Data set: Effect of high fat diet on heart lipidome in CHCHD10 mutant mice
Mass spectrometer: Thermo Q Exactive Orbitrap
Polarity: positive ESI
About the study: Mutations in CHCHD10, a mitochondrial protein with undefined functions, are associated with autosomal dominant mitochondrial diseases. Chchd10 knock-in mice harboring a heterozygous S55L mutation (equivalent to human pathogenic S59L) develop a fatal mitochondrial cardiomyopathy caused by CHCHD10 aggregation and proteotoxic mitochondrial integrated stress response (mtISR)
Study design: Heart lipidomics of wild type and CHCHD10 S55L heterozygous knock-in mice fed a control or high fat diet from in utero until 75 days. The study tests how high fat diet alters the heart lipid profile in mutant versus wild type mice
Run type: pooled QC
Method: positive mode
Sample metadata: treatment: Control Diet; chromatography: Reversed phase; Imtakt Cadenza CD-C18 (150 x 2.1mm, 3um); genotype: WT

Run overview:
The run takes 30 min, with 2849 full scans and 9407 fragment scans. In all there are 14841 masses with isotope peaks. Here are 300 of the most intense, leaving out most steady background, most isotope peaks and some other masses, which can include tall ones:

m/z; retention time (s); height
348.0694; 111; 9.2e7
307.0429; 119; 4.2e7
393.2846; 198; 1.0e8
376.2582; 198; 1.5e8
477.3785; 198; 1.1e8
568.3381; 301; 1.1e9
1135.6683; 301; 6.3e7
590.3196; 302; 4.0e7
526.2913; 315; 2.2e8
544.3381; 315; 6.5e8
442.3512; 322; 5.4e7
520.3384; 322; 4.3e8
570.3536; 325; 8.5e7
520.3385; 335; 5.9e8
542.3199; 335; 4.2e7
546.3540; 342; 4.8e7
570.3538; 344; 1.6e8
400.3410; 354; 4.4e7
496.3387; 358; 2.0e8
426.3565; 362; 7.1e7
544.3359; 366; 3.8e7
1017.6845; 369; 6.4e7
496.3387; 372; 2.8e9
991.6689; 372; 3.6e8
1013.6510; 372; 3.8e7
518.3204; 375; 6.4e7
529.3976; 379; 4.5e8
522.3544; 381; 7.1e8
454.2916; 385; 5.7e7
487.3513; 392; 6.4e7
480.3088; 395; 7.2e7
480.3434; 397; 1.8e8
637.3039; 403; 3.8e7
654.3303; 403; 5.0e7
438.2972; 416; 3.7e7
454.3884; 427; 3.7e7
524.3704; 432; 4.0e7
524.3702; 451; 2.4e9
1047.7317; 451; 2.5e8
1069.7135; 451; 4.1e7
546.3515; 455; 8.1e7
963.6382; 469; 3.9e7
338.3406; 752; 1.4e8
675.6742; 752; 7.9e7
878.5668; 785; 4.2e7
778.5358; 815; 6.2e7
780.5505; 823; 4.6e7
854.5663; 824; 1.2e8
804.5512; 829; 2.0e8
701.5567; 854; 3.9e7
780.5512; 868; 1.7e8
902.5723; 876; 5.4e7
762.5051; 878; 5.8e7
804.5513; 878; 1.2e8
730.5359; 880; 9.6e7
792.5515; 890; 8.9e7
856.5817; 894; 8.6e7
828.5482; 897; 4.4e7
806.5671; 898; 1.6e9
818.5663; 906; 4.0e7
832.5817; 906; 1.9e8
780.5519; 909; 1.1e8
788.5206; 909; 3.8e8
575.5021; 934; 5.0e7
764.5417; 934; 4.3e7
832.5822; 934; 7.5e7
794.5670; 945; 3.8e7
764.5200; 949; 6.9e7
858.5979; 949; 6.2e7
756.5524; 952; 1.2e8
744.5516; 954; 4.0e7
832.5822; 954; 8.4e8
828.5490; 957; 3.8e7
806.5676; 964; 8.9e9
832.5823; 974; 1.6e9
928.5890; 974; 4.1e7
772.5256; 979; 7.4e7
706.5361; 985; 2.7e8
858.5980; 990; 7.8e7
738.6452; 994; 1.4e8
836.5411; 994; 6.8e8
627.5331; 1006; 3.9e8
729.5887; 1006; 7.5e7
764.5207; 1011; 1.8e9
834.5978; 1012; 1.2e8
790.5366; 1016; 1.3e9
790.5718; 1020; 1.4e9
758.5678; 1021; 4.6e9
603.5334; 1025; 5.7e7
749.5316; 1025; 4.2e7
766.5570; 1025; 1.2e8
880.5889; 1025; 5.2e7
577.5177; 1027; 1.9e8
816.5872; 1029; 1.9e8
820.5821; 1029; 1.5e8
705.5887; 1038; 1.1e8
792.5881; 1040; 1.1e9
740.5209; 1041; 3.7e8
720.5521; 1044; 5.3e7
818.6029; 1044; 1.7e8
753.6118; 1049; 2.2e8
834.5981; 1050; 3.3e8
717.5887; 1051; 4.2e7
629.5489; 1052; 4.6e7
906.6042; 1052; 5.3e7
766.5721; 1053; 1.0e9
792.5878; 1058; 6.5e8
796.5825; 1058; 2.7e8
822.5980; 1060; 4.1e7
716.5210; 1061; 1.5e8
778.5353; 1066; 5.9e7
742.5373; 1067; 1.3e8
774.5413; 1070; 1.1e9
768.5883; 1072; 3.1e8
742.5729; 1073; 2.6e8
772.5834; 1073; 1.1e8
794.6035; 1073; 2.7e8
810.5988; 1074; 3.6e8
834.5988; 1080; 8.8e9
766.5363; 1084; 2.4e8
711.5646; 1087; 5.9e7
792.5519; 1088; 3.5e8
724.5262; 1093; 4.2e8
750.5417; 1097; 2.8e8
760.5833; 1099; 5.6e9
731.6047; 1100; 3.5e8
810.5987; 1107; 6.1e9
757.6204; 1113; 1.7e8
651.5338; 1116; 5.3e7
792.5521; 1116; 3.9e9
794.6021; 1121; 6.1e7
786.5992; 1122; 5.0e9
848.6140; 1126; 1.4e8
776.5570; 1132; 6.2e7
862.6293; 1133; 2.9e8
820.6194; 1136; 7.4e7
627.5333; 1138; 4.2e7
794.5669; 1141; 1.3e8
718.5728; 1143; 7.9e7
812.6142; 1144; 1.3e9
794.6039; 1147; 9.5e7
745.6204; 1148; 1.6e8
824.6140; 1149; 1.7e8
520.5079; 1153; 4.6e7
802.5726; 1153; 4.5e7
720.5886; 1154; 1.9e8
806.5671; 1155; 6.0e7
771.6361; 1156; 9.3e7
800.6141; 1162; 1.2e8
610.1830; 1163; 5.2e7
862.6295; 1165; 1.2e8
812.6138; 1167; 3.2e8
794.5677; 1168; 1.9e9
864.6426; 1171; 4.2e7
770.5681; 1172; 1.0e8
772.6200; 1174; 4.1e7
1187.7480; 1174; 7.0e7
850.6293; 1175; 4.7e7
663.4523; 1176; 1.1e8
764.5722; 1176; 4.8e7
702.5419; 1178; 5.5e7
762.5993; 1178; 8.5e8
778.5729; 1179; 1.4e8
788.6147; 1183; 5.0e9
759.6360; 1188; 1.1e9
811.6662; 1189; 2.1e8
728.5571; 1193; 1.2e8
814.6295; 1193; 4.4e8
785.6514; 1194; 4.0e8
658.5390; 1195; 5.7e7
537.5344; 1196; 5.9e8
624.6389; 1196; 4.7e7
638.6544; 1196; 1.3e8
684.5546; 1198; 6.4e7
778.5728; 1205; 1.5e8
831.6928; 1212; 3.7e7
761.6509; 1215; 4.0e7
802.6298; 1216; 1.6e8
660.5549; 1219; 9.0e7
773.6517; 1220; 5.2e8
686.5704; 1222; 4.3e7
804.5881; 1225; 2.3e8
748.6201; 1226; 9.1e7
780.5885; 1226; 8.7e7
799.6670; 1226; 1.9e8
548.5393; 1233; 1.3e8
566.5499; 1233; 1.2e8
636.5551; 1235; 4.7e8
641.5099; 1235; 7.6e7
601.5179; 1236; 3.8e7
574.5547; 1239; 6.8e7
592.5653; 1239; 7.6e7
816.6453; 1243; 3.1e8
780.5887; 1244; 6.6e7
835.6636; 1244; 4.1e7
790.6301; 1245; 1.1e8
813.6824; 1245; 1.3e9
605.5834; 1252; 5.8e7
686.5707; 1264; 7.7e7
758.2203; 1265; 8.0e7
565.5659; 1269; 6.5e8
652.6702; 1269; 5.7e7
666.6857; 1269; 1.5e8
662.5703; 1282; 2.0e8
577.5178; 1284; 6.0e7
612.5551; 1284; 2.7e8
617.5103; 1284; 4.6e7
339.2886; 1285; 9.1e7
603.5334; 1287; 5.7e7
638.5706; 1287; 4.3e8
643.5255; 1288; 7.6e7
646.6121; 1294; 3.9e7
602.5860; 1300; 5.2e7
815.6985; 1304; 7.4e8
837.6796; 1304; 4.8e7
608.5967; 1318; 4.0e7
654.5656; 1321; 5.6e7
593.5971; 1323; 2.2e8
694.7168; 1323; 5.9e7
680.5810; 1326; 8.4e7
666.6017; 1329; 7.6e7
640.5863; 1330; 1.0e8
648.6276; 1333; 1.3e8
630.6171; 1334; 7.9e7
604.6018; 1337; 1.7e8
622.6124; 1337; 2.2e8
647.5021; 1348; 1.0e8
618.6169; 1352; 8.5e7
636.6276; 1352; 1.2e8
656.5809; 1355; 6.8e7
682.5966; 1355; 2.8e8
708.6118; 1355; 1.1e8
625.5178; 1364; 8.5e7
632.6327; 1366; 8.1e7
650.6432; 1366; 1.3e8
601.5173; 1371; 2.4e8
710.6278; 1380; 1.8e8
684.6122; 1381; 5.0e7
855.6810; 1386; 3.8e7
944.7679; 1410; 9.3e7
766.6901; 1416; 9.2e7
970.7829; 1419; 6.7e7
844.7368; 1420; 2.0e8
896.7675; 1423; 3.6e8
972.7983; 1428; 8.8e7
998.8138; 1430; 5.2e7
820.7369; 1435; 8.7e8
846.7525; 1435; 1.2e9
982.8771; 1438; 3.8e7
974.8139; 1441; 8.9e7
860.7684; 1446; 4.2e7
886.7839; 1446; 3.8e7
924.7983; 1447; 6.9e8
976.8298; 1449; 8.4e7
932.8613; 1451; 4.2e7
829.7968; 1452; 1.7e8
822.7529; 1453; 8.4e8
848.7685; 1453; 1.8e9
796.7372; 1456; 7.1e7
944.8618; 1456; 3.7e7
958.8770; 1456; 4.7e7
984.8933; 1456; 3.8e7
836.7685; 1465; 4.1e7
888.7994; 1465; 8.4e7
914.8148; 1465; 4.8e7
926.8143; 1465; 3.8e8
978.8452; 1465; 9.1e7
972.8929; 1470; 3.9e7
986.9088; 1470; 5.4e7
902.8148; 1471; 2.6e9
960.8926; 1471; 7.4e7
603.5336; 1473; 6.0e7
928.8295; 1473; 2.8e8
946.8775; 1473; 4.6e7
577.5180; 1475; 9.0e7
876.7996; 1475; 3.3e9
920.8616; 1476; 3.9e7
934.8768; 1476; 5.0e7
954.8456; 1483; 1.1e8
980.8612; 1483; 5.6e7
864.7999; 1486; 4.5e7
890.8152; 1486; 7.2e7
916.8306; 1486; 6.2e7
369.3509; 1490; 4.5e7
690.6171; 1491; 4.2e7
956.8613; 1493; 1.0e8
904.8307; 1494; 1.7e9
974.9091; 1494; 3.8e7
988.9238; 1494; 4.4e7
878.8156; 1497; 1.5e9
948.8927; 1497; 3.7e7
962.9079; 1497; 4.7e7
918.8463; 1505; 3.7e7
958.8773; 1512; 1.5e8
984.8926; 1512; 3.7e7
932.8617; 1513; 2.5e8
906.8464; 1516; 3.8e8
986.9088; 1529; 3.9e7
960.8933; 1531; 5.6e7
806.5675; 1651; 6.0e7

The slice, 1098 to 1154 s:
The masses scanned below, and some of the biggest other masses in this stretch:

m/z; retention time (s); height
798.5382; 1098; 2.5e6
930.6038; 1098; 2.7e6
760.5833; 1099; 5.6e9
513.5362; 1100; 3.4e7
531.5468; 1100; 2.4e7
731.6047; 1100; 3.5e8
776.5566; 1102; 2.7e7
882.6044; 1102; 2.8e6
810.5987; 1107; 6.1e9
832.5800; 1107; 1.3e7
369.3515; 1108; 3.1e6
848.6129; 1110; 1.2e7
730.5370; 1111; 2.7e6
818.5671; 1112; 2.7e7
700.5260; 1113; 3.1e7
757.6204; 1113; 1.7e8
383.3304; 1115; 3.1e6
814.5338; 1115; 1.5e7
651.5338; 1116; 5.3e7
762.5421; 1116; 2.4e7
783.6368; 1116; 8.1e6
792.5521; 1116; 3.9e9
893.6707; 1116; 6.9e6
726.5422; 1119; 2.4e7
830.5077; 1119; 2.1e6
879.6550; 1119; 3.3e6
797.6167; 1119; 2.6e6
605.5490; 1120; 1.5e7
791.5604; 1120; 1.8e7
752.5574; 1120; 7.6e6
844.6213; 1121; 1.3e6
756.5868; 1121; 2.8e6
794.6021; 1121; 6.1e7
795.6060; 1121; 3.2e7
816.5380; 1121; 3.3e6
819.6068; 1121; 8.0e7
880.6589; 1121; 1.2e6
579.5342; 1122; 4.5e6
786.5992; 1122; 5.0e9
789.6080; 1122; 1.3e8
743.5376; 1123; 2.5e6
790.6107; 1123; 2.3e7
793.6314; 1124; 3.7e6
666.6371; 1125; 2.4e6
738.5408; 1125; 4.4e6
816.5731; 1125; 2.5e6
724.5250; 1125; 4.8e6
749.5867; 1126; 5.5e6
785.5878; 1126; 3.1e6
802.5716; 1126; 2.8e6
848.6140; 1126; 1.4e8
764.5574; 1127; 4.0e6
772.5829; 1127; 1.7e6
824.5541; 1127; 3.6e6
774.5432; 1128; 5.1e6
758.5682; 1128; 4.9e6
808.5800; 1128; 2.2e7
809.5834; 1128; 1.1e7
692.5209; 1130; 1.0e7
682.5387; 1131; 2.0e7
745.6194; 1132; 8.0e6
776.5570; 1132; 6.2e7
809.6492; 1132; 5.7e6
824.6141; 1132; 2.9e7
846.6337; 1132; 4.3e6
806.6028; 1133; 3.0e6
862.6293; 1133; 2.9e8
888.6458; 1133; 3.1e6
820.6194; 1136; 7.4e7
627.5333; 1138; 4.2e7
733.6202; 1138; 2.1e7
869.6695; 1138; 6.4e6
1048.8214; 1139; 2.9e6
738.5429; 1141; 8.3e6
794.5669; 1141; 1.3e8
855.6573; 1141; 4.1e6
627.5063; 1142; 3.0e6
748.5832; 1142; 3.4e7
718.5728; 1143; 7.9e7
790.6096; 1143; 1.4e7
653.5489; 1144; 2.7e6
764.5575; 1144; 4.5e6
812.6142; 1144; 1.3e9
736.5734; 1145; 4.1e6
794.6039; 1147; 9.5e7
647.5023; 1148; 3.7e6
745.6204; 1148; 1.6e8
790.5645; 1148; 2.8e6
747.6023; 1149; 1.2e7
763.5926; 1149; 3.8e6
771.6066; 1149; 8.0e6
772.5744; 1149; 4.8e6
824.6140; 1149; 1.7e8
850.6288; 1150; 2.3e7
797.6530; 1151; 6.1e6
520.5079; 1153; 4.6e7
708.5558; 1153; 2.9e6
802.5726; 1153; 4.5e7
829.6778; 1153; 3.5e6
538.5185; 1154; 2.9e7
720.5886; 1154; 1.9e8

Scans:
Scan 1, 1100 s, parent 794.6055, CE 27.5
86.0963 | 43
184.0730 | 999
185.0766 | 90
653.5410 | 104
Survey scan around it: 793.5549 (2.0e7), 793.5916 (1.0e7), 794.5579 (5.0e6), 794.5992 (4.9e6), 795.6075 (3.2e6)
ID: C46H85NO7P+; most likely C46H84NO7P as [M+H]+. No structure assigned. Likely class: Glycerophospholipids.
Assigned peaks: 86.0963 = C5H12N+

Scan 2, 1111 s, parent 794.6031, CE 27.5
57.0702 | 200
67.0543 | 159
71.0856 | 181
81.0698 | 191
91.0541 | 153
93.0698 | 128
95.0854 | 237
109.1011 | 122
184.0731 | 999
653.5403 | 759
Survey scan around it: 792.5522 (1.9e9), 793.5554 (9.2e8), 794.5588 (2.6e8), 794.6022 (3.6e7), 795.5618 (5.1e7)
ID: Ion formula probably C46H85NO7P+. The spectrum may be mixed.
Assigned peaks: 57.0702 = C4H9+ | 67.0543 = C5H7+ | 71.0856 = C5H11+ | 81.0698 = C6H9+ | 91.0541 = C7H7+ | 93.0698 = C7H9+ | 95.0854 = C7H11+ | 109.1011 = C8H13+

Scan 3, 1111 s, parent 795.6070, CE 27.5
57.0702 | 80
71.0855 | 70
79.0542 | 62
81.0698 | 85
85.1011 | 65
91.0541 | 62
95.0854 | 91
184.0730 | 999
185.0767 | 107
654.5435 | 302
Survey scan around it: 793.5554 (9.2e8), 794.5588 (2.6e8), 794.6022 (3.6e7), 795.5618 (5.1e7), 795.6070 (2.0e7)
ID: Probably PC O-38:5, C46H84NO7P, as [M+H]+. The selected precursor is its M+1 isotope peak. The spectrum may be mixed.

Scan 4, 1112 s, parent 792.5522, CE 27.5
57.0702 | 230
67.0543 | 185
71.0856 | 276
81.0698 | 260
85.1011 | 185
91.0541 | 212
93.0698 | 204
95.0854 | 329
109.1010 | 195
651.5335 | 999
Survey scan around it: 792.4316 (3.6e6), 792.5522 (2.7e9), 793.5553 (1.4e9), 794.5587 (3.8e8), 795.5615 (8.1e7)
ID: Level 3: PE 40:6 | C45H78NO8P | [M+H]+. Sum composition; the individual chains are not resolved.
Assigned peaks: 57.0702 = C4H9+ | 67.0543 = C5H7+ | 71.0856 = C5H11+ | 81.0698 = C6H9+ | 85.1011 = C6H13+ | 91.0541 = C7H7+ | 93.0698 = C7H9+ | 95.0854 = C7H11+ | 109.1010 = C8H13+ | 651.5335 = C43H71O4+

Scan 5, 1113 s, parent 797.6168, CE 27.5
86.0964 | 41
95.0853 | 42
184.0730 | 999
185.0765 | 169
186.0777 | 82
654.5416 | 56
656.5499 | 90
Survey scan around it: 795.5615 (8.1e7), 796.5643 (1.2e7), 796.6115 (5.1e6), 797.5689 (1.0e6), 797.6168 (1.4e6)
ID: Ion formula probably C45H86N2O7P+. Another ion of the same compound would help confirm this.
Assigned peaks: 86.0964 = C5H12N+ | 95.0853 = C7H11+ | 654.5416 = C35H77NO7P+

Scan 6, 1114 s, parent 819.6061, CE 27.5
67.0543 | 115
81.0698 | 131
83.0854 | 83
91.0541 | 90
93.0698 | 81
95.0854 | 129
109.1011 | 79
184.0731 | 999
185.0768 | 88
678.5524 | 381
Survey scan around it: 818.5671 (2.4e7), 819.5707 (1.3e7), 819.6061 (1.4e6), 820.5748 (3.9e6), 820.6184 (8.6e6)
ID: Ion formula probably C48H85NO7P+. The selected precursor is its M+1 isotope peak. The spectrum may be mixed.

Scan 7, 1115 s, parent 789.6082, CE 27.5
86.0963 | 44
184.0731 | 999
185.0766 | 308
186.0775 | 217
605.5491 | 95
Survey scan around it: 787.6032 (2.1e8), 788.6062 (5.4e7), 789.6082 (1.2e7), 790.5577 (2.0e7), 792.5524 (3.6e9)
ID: Ion formula probably C43H86N2O8P+. Another ion of the same compound would help confirm this.
Assigned peaks: 86.0963 = C5H12N+ | 605.5491 = C39H73O4+

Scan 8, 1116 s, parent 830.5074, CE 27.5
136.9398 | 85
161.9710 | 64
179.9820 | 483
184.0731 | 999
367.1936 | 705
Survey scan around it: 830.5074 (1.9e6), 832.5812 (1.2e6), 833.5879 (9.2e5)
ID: Comes out with scan 4, and the two masses fit one molecule, C45H78NO8P, as [M+H]+ there and [M+K]+ here. Probably PE 40:6, C45H78NO8P, as [M+K]+. Another ion of the same compound would help confirm this.
Assigned peaks: 161.9710 = C2H6KNO3P+ | 179.9820 = C2H8KNO4P+

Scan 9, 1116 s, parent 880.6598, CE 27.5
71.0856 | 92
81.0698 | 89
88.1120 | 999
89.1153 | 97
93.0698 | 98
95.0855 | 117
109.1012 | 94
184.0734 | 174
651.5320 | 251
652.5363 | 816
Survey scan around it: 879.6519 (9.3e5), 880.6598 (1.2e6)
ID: Low-mass fragments fit 109.1012 C8H13+, 95.0855 C7H11+, 93.0698 C7H9+, 88.1120 C5H14N+, 81.0698 C6H9+, 71.0856 C5H11+.

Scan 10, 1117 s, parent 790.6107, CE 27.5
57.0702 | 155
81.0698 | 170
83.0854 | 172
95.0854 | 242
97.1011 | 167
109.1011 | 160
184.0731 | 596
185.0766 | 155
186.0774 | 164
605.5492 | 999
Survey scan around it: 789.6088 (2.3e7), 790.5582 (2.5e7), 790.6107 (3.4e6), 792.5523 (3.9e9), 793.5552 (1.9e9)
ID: Low-mass fragments fit 109.1011 C8H13+, 97.1011 C7H13+, 95.0854 C7H11+, 83.0854 C6H11+, 81.0698 C6H9+, 57.0702 C4H9+. The spectrum may be mixed.

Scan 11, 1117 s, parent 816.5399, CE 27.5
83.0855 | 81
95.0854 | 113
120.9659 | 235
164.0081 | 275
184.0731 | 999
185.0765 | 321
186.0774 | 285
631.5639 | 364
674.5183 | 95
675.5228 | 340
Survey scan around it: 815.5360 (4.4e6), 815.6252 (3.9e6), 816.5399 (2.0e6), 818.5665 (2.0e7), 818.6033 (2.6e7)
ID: Losses from the precursor: C2H8NO4P to 675.5228. Low-mass fragments fit 95.0854 C7H11+, 83.0855 C6H11+.

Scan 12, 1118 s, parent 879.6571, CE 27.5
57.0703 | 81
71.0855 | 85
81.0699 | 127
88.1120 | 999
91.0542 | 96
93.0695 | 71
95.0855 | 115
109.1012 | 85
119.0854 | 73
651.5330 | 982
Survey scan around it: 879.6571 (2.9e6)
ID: A weak lead: PC 42:6, C50H88NO8P, [M+NH4]+. Another ion of the same compound would help confirm this.
Assigned peaks: 57.0703 = C4H9+ | 71.0855 = C5H11+ | 81.0699 = C6H9+ | 88.1120 = C5H14N+ | 91.0542 = C7H7+ | 93.0695 = C7H9+ | 95.0855 = C7H11+ | 109.1012 = C8H13+ | 119.0854 = C9H11+

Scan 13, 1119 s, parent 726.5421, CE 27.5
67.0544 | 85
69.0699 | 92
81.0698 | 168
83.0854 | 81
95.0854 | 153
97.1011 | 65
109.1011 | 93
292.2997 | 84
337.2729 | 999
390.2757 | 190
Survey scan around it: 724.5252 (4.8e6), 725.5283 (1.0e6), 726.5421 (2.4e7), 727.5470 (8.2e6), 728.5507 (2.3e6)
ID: C41H77NO7P+; most likely C41H76NO7P as [M+H]+. No structure assigned. Likely class: Glycerophospholipids.
Assigned peaks: 67.0544 = C5H7+ | 69.0699 = C5H9+ | 81.0698 = C6H9+ | 83.0854 = C6H11+ | 95.0854 = C7H11+ | 97.1011 = C7H13+ | 109.1011 = C8H13+ | 292.2997 = C20H38N+ | 337.2729 = C21H37O3+ | 390.2757 = C20H41NO4P+

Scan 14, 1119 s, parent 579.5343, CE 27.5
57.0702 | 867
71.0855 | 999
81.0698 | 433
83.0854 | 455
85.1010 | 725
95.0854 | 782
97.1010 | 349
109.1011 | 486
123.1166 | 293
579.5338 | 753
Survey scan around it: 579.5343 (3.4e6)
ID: The ion is C37H71O4+. Likely class: Glycerolipids.
Assigned peaks: 57.0702 = C4H9+ | 71.0855 = C5H11+ | 81.0698 = C6H9+ | 83.0854 = C6H11+ | 85.1010 = C6H13+ | 95.0854 = C7H11+ | 97.1010 = C7H13+ | 109.1011 = C8H13+ | 123.1166 = C9H15+ | 579.5338 = precursor

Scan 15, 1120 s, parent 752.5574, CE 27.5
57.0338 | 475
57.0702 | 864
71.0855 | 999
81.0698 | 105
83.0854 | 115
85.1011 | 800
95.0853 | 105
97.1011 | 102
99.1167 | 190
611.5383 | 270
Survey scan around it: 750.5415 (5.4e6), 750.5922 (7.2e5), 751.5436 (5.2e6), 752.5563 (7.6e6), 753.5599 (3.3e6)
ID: The ion is C43H79NO7P+. Likely class: Glycerophospholipids.
Assigned peaks: 57.0338 = C3H5O+ | 57.0702 = C4H9+ | 71.0855 = C5H11+ | 81.0698 = C6H9+ | 83.0854 = C6H11+ | 85.1011 = C6H13+ | 95.0853 = C7H11+ | 97.1011 = C7H13+ | 99.1167 = C7H15+ | 611.5383 = C41H71O3+

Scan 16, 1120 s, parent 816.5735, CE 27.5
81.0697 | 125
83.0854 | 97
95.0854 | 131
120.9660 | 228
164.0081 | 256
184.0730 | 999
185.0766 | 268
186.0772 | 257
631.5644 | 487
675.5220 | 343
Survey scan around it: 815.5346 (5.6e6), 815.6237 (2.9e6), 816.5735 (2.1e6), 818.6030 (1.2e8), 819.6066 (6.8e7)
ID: [M+H]+ of PS 38:2, C44H82NO10P.
Assigned peaks: 81.0697 = C6H9+ | 83.0854 = C6H11+ | 95.0854 = C7H11+ | 631.5644 = C41H75O4+

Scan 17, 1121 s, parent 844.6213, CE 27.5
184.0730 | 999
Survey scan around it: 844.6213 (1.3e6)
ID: C50H87NO7P+; most likely C50H86NO7P as [M+H]+. No structure assigned. Likely class: Glycerophospholipids.

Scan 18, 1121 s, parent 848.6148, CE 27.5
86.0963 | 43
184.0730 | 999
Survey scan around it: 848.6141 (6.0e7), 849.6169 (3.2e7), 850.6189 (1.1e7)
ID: C49H87NO8P+; most likely C49H86NO8P as [M+H]+. No structure assigned. Likely class: Glycerophospholipids.
Assigned peaks: 86.0963 = C5H12N+

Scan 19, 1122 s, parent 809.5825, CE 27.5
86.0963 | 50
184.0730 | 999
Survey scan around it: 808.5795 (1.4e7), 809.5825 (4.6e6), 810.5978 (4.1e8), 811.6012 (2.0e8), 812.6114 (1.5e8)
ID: Ion formula probably C45H82N2O8P+. Another ion of the same compound would help confirm this.
Assigned peaks: 86.0963 = C5H12N+

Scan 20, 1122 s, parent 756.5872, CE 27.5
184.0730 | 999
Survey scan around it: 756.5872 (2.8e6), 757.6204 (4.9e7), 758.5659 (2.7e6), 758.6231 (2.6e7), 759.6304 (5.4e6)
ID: Ion formula probably C43H83NO7P+.

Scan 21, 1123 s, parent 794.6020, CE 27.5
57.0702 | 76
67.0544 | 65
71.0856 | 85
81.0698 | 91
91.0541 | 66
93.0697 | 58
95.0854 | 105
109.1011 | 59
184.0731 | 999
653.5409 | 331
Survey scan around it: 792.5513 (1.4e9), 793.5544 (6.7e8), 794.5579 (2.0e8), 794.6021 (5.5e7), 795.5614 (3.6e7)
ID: A weak lead: PC O-38:5, C46H84NO7P, [M+H]+. The spectrum may be mixed.
Assigned peaks: 57.0702 = C4H9+ | 67.0544 = C5H7+ | 71.0856 = C5H11+ | 81.0698 = C6H9+ | 91.0541 = C7H7+ | 93.0697 = C7H9+ | 95.0854 = C7H11+ | 109.1011 = C8H13+

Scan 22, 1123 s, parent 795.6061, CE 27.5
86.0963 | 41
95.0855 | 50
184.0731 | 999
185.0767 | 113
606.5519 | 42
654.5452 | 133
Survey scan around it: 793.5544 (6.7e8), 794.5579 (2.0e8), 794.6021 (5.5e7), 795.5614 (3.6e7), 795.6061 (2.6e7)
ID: Probably PC O-38:5, C46H84NO7P, as [M+H]+. The selected precursor is its M+1 isotope peak. The spectrum may be mixed.

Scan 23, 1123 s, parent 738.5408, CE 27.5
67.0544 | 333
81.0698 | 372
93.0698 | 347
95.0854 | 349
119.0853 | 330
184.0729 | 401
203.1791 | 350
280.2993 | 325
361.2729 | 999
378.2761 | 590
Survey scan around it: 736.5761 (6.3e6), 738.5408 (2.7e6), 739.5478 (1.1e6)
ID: Ion formula probably C42H77NO7P+. Likely class: Glycerophospholipids.
Assigned peaks: 67.0544 = C5H7+ | 81.0698 = C6H9+ | 93.0698 = C7H9+ | 95.0854 = C7H11+ | 119.0853 = C9H11+ | 203.1791 = C15H23+ | 280.2993 = C19H38N+ | 361.2729 = C23H37O3+ | 378.2761 = C19H41NO4P+

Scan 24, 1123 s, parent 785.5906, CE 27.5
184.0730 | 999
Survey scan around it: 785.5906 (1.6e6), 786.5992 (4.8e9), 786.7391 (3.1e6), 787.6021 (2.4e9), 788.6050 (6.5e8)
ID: Probably PC 36:3, C44H82NO8P, as [M+H]+. The selected precursor is its M+1 isotope peak.

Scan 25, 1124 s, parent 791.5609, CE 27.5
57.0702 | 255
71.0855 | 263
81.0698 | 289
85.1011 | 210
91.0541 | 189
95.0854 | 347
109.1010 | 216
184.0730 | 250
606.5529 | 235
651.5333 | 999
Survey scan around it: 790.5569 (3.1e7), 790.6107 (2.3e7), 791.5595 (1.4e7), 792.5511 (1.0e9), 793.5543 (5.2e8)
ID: Probably PC 34:2;O2, C42H80NO10P, as [M+H]+. The selected precursor is its M+1 isotope peak.

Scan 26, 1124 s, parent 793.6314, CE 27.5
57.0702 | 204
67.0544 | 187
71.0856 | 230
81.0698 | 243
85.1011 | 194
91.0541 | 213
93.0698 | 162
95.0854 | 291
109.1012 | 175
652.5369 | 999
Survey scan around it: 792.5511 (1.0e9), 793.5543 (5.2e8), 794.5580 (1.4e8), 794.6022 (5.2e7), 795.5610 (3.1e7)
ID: Low-mass fragments fit 109.1012 C8H13+, 95.0854 C7H11+, 93.0698 C7H9+, 91.0541 C7H7+, 85.1011 C6H13+, 81.0698 C6H9+, 71.0856 C5H11+, 67.0544 C5H7+, 57.0702 C4H9+. Often a marker: 91.0541 (benzyl or tropylium); isomers are possible. The spectrum may be mixed.

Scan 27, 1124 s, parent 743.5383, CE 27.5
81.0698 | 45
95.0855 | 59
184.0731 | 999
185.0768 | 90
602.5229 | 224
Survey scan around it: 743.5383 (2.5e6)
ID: The ion is C41H77NO8P+. Likely class: Glycerophospholipids. The selected precursor is its M+1 isotope peak.

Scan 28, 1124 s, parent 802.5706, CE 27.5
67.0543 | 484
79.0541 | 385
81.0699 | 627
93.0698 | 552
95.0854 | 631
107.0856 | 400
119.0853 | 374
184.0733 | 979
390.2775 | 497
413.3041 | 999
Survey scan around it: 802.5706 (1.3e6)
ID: The ion is C47H81NO7P+. Likely class: Glycerophospholipids.
Assigned peaks: 67.0543 = C5H7+ | 79.0541 = C6H7+ | 81.0699 = C6H9+ | 93.0698 = C7H9+ | 95.0854 = C7H11+ | 107.0856 = C8H11+ | 119.0853 = C9H11+ | 413.3041 = C27H41O3+

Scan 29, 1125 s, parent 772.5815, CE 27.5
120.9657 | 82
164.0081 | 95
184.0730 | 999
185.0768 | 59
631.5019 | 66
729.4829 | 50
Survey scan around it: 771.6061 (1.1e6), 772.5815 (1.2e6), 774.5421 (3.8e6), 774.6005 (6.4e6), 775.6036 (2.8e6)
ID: The ion is C43H83NO8P+. Likely class: Glycerophospholipids.

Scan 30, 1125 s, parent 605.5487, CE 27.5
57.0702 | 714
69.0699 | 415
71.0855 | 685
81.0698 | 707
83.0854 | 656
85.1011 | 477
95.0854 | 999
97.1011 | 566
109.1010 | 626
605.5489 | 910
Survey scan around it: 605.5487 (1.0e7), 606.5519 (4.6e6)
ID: The ion is C39H73O4+. Likely class: Glycerolipids.
Assigned peaks: 57.0702 = C4H9+ | 69.0699 = C5H9+ | 71.0855 = C5H11+ | 81.0698 = C6H9+ | 83.0854 = C6H11+ | 85.1011 = C6H13+ | 95.0854 = C7H11+ | 97.1011 = C7H13+ | 109.1010 = C8H13+ | 605.5489 = precursor

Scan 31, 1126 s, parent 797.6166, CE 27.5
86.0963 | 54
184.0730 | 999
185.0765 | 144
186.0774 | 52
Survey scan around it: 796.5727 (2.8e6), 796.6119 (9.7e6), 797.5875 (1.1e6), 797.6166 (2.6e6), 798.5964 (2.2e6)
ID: Ion formula probably C45H86N2O7P+. Another ion of the same compound would help confirm this.
Assigned peaks: 86.0963 = C5H12N+

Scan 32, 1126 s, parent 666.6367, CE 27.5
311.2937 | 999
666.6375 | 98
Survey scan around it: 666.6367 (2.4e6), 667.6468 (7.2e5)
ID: [M]+ of C42H84NO4; a weak lead is dimethylbis[2-(octadecanoyloxy)ethyl]azanium, CCCCCCCCCCCCCCCCCC(=O)OCC[N+](C)(C)CCOC(=O)CCCCCCCCCCCCCCCCC or something close to it. Likely class: Fatty Acyls.
Assigned peaks: 311.2937 = C20H39O2+ | 666.6375 = precursor

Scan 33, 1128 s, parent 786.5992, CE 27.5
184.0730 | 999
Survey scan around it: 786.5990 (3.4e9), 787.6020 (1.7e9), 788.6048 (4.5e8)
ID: The ion is C44H85NO8P+. Likely class: Glycerophospholipids.

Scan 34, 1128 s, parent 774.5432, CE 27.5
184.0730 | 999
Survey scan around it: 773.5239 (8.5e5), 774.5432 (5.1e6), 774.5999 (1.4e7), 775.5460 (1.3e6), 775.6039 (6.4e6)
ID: Ion formula probably C45H77NO7P+. The spectrum may be mixed.

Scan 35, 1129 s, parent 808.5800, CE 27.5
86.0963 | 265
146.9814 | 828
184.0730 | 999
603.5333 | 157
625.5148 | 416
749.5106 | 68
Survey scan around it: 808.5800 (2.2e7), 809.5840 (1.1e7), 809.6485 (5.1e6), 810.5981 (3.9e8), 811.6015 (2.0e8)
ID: Ion formula probably C44H84NNaO8P+. Likely class: Glycerophospholipids.
Assigned peaks: 86.0963 = C5H12N+ | 146.9814 = C2H5NaO4P+ | 749.5106 = C41H75NaO8P+ loss of C3H9N

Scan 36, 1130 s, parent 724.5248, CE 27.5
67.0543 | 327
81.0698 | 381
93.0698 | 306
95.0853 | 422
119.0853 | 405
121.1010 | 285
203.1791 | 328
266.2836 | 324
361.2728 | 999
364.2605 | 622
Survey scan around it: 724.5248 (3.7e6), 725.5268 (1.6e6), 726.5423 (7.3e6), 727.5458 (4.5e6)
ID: The ion is C41H75NO7P+. Likely class: Glycerophospholipids.
Assigned peaks: 67.0543 = C5H7+ | 81.0698 = C6H9+ | 93.0698 = C7H9+ | 95.0853 = C7H11+ | 119.0853 = C9H11+ | 121.1010 = C9H13+ | 203.1791 = C15H23+ | 266.2836 = C18H36N+ | 361.2728 = C23H37O3+ | 364.2605 = C18H39NO4P+

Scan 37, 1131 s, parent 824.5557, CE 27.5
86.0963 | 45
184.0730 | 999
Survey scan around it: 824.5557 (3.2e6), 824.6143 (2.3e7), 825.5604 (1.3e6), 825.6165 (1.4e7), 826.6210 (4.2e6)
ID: Probably PC 36:2, C44H84NO8P, as [M+K]+. Another ion of the same compound would help confirm this. The spectrum may be mixed.
Assigned peaks: 86.0963 = C5H12N+

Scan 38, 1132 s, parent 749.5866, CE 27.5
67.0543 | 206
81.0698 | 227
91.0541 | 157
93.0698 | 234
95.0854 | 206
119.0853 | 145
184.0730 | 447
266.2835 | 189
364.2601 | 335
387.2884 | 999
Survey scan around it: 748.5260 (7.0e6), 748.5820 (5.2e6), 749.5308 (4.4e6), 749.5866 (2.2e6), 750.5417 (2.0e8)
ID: A weak lead: PC 33:0, C41H82NO8P, [M+H]+. The selected precursor is its M+1 isotope peak. The spectrum may be mixed.

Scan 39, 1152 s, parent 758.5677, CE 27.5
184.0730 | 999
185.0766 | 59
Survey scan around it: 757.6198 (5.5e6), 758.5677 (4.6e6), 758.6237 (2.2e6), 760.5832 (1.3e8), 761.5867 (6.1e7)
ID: phosphatidylcholine; PC 34:2; C42H80NO8P; [M+H]+.

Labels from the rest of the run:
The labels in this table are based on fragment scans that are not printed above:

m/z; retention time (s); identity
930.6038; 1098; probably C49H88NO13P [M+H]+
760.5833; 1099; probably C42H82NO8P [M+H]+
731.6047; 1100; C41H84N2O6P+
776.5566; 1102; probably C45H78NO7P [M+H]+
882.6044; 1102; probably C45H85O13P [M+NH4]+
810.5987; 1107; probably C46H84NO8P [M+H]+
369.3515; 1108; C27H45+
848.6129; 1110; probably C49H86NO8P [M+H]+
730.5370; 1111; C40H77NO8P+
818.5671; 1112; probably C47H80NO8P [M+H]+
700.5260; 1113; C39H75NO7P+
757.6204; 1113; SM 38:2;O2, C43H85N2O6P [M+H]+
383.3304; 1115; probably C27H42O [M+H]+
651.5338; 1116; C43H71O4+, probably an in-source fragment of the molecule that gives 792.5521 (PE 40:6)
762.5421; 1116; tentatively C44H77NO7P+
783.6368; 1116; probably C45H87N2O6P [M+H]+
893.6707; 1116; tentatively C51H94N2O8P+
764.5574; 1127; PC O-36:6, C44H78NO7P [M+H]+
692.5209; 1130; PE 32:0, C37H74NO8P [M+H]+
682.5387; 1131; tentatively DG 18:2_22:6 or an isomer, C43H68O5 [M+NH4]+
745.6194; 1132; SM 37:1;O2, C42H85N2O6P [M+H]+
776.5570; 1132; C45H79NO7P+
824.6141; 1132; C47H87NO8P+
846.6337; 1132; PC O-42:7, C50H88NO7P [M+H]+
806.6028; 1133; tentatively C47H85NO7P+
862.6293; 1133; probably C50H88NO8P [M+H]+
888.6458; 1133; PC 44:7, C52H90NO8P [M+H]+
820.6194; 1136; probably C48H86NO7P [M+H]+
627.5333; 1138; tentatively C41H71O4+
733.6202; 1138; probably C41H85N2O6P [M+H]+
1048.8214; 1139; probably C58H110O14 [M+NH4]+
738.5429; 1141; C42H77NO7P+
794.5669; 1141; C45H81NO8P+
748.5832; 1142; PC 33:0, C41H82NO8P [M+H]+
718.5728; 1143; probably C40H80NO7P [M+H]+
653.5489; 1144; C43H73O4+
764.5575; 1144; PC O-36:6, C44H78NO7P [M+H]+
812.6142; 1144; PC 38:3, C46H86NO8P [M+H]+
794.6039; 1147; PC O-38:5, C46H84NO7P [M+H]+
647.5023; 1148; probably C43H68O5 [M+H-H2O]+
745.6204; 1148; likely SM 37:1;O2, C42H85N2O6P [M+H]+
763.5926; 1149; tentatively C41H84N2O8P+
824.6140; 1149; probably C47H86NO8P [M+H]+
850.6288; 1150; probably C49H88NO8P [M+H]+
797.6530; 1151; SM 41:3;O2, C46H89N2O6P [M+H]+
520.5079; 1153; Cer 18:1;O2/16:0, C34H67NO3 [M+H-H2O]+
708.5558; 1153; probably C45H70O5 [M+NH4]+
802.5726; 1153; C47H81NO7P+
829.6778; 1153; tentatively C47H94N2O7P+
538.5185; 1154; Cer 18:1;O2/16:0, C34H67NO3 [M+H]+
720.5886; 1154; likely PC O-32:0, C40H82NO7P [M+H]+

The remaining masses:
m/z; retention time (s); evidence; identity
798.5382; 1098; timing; probably [M+K]+ of the molecule that gives 760.5833 (C42H82NO8P)
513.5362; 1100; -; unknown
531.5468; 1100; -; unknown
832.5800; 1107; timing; probably [M+Na]+ of the molecule that gives 810.5987 (C46H84NO8P)
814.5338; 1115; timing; probably [M+Na]+ of the molecule that gives 792.5521 (PE 40:6)
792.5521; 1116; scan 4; PE 40:6, C45H78NO8P [M+H]+
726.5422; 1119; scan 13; probably C41H76NO7P [M+H]+
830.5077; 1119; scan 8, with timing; probably [M+K]+ of the molecule that gives 792.5521 (PE 40:6)
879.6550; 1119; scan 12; tentatively PC 42:6, C50H88NO8P [M+NH4]+
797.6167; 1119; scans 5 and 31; tentatively C45H86N2O7P+
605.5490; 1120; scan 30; C39H73O4+
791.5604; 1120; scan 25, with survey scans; probably an isotope peak of 790.5574
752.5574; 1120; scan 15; C43H79NO7P+
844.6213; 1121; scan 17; probably C50H86NO7P [M+H]+
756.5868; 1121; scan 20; tentatively C43H83NO7P+
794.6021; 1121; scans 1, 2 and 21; tentatively PC O-38:5, C46H84NO7P [M+H]+ (the spectrum may be mixed)
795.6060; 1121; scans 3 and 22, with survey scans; probably an isotope peak of 794.6021
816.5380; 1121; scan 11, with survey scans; probably an isotope peak of 814.5338
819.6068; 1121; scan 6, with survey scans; probably an isotope peak of 818.6033
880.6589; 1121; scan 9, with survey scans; probably an isotope peak of 879.6550
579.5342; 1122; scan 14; C37H71O4+
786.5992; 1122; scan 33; C44H85NO8P+
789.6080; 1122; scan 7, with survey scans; probably an isotope peak of 786.5992, and not the ion that its scan alone suggests
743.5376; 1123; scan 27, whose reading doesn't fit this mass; unknown
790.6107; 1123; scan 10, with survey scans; probably an isotope peak of 786.5992
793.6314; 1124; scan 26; unknown
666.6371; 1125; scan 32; tentatively dimethylbis[2-(octadecanoyloxy)ethyl]azanium or an isomer, C42H84NO4 [M]+, usually a lab contaminant
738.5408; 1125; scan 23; tentatively C42H77NO7P+
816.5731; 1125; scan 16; PS 38:2, C44H82NO10P [M+H]+
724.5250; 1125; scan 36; C41H75NO7P+
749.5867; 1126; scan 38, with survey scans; probably an isotope peak of 748.5820
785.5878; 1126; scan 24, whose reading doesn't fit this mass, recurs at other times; unknown (perhaps background, or a peak's tail)
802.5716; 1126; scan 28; C47H81NO7P+
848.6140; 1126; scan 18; probably C49H86NO8P [M+H]+
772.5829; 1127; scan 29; C43H83NO8P+
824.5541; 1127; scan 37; likely PC 36:2, C44H84NO8P [M+K]+ (the spectrum may be mixed)
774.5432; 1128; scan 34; tentatively C45H77NO7P+ (the spectrum may be mixed)
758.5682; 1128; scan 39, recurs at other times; PC 34:2, C42H80NO8P [M+H]+ (perhaps background, or a peak's tail)
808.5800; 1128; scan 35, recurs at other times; tentatively C44H84NNaO8P+ (perhaps background, or a peak's tail)
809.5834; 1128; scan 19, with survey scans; probably an isotope peak of 808.5800, and not the ion that its scan alone suggests
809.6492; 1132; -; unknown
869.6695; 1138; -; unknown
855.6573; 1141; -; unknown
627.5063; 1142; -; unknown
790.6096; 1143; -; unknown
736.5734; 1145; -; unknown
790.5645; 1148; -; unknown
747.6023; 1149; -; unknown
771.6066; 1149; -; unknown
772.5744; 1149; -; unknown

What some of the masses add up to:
- At 1099 s, 2 masses probably come from one molecule, C42H82NO8P: 760.5833 [M+H]+ and 798.5382 [M+K]+.
- At 1107 s, 2 masses probably come from one molecule, C46H84NO8P: 810.5987 [M+H]+ and 832.5800 [M+Na]+.
- At 1116 s, 4 masses probably come from one molecule, PE 40:6 (C45H78NO8P): 792.5521 [M+H]+, 814.5338 [M+Na]+, 830.5077 [M+K]+ and 651.5338 fragment.